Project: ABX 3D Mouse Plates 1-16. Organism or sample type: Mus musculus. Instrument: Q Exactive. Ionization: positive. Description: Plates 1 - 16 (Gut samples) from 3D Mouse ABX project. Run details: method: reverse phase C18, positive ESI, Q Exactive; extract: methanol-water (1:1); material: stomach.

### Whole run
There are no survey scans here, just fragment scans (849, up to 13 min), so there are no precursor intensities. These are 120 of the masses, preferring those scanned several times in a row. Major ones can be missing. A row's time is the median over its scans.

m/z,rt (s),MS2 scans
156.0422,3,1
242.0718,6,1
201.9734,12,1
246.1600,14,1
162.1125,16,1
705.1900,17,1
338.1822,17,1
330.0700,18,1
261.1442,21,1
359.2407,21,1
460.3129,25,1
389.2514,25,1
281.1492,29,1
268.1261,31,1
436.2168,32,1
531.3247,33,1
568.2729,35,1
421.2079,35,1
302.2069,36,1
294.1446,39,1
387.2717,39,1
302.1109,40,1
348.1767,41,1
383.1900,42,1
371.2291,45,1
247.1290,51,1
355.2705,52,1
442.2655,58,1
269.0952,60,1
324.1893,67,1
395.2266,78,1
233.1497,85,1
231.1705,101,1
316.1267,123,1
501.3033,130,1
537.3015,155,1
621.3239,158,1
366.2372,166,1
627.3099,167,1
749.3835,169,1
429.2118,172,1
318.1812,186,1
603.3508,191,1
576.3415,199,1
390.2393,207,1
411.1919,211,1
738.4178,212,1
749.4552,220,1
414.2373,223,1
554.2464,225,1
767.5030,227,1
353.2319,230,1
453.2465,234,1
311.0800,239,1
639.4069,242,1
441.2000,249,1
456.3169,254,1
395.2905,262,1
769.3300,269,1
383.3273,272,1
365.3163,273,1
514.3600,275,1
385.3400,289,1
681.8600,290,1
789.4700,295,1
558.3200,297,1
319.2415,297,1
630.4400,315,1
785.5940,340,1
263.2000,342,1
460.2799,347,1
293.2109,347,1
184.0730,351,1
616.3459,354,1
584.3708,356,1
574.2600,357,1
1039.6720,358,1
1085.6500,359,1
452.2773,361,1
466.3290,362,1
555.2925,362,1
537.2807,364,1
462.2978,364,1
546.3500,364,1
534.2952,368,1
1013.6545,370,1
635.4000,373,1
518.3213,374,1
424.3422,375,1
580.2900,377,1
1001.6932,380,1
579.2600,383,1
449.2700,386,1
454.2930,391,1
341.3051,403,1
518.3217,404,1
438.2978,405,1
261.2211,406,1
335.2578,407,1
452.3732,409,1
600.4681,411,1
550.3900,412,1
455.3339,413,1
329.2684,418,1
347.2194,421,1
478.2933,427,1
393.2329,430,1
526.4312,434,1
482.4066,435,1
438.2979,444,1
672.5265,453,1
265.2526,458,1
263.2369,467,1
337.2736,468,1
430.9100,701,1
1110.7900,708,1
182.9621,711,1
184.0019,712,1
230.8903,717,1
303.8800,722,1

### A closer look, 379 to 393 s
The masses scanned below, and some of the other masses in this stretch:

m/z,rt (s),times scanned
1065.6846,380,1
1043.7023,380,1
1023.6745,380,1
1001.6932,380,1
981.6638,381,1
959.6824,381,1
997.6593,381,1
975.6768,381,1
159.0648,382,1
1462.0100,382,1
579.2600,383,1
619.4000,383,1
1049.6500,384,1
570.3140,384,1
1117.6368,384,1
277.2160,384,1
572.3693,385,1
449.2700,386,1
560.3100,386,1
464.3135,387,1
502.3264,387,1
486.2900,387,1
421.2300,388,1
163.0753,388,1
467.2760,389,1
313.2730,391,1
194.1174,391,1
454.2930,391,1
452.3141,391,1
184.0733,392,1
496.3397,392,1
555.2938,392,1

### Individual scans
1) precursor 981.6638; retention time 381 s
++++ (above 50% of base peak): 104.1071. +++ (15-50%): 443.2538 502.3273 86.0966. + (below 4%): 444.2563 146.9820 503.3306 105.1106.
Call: Probably LPC O-16:1, C24H50NO6P, as [2M+Na]+. Another ion of the same compound would help confirm this. (p = 0.72)

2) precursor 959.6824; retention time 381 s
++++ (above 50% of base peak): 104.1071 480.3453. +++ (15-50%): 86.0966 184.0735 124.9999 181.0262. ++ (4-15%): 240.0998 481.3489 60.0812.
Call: Appears at about the same time as scan 1, and the two masses fit one molecule, C24H50NO6P, as [2M+Na]+ there and [2M+H]+ here. The ion is then C48H101N2O12P2+.

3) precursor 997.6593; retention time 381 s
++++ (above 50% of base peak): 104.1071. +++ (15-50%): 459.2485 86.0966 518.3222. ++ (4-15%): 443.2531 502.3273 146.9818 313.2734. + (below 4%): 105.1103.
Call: Small ions: 104.1071 C5H14NO+, 86.0966 C5H12N+. Commonly read as 104.1071 (choline), 86.0966 (leucine or isoleucine immonium), though other structures fit.

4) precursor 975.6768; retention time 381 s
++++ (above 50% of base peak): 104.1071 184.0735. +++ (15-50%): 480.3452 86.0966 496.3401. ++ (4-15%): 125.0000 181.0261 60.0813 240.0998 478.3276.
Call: Small ions: 104.1071 C5H14NO+, 86.0966 C5H12N+, 60.0813 C3H10N+. Commonly read as 104.1071 (choline), though other structures fit.

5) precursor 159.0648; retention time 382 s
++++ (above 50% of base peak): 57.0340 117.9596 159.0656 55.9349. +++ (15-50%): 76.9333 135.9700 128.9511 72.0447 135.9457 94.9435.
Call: Ion C7H11O4+, likely [M+H]+ of C7H10O4; structure open.

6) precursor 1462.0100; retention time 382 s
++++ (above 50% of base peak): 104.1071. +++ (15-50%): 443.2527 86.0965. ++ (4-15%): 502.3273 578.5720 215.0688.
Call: Small ions: 104.1071 C5H14NO+, 86.0965 C5H12N+. Commonly read as 104.1071 (choline), 86.0965 (leucine or isoleucine immonium), though other structures fit.

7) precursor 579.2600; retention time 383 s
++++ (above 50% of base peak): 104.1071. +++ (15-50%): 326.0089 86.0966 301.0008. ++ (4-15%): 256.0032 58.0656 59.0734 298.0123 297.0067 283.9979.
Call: Small ions: 104.1071 C5H14NO+, 86.0966 C5H12N+, 58.0656 C3H8N+. Commonly read as 104.1071 (choline), 86.0966 (leucine or isoleucine immonium), though other structures fit.

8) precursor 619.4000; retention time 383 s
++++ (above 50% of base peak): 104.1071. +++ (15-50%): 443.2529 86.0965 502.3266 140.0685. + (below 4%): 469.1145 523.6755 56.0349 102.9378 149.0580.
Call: Small ions: 104.1071 C5H14NO+, 86.0965 C5H12N+. Commonly read as 104.1071 (choline), 86.0965 (leucine or isoleucine immonium), though other structures fit.

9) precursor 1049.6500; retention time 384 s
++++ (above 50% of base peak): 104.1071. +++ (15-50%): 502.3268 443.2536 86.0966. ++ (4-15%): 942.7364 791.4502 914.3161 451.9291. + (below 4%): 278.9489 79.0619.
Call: Small ions: 104.1071 C5H14NO+, 86.0966 C5H12N+. Commonly read as 104.1071 (choline), 86.0966 (leucine or isoleucine immonium), though other structures fit.

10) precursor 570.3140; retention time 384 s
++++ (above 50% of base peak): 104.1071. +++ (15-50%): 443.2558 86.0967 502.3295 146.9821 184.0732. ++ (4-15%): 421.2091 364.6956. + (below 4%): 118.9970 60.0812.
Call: Small ions: 104.1071 C5H14NO+, 86.0967 C5H12N+. Commonly read as 104.1071 (choline), though other structures fit.

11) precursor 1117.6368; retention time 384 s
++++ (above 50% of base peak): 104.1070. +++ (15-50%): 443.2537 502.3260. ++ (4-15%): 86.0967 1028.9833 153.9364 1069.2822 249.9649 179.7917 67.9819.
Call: Small ions: 104.1070 C5H14NO+, 86.0967 C5H12N+. Commonly read as 104.1070 (choline), though other structures fit.

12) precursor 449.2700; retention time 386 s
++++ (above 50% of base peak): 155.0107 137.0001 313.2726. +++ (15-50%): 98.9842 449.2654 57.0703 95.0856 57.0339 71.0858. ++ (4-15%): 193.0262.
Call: Small ions: 95.0856 C7H11+, 71.0858 C5H11+, 57.0703 C4H9+, 57.0339 C3H5O+.

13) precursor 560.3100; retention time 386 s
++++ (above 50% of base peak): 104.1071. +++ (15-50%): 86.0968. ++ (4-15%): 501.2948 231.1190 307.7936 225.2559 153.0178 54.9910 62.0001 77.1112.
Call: Small ions: 104.1071 C5H14NO+, 86.0968 C5H12N+. Commonly read as 104.1071 (choline), 86.0968 (leucine or isoleucine immonium), though other structures fit.

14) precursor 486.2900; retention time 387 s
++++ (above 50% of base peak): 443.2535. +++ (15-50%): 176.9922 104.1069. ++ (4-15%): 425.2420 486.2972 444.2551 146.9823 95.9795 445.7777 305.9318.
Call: Small ions: 104.1069 C5H14NO+. Commonly read as 104.1069 (choline), though other structures fit.

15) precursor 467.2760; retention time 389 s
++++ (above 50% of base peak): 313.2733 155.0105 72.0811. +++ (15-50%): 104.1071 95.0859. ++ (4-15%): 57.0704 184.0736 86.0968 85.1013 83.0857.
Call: Small ions: 104.1071 C5H14NO+, 95.0859 C7H11+, 86.0968 C5H12N+, 72.0811 C4H10N+, 57.0704 C4H9+. Commonly read as 104.1071 (choline), though other structures fit.

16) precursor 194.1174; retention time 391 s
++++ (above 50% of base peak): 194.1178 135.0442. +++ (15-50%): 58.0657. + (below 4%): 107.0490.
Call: Precursor loses C3H9N to 135.0442. [M]+ of C11H16NO2; best candidate, uncertain: (4-carboxyphenyl)methyl-trimethylazanium, C[N+](C)(C)Cc1ccc(C(=O)O)cc1. (p = 0.58).
Candidates for C11H16NO2 [M]+, with the chance of each: 58% (4-carboxyphenyl)methyl-trimethylazanium, C[N+](C)(C)Cc1ccc(C(=O)O)cc1; 6% (3-carboxyphenyl)methyl-trimethylazanium, C[N+](C)(C)Cc1cccc(C(=O)O)c1; 36% something else

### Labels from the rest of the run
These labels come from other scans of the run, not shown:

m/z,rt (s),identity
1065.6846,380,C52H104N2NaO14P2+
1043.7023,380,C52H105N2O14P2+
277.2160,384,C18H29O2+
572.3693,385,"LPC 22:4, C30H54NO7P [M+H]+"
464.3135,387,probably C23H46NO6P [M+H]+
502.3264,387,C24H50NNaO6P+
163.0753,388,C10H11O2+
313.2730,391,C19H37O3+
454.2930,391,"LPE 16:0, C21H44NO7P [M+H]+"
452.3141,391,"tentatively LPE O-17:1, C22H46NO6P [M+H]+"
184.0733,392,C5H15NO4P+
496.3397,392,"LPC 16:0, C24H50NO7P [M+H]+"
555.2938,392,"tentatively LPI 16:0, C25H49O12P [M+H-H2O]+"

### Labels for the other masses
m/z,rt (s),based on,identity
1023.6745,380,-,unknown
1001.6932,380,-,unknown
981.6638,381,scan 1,"likely LPC O-16:1, C24H50NO6P [2M+Na]+"
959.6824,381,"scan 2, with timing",probably [2M+H]+ of the molecule that gives 981.6638 (likely LPC O-16:1)
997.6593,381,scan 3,unknown
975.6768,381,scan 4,unknown
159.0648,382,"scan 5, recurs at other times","probably C7H10O4 [M+H]+ (perhaps background, or a peak's tail)"
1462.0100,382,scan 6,unknown
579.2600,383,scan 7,unknown
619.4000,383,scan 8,unknown
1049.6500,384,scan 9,unknown
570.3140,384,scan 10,unknown
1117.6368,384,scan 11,unknown
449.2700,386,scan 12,unknown
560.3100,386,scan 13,unknown
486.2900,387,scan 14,unknown
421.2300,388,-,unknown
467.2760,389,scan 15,unknown
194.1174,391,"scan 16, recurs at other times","tentatively (4-carboxyphenyl)methyl-trimethylazanium, C11H16NO2 [M]+, usually a lab contaminant (perhaps background, or a peak's tail)"

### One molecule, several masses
- At 381 s, 2 masses probably come from one molecule, likely LPC O-16:1 (C24H50NO6P): 981.6638 [2M+Na]+ and 959.6824 [2M+H]+.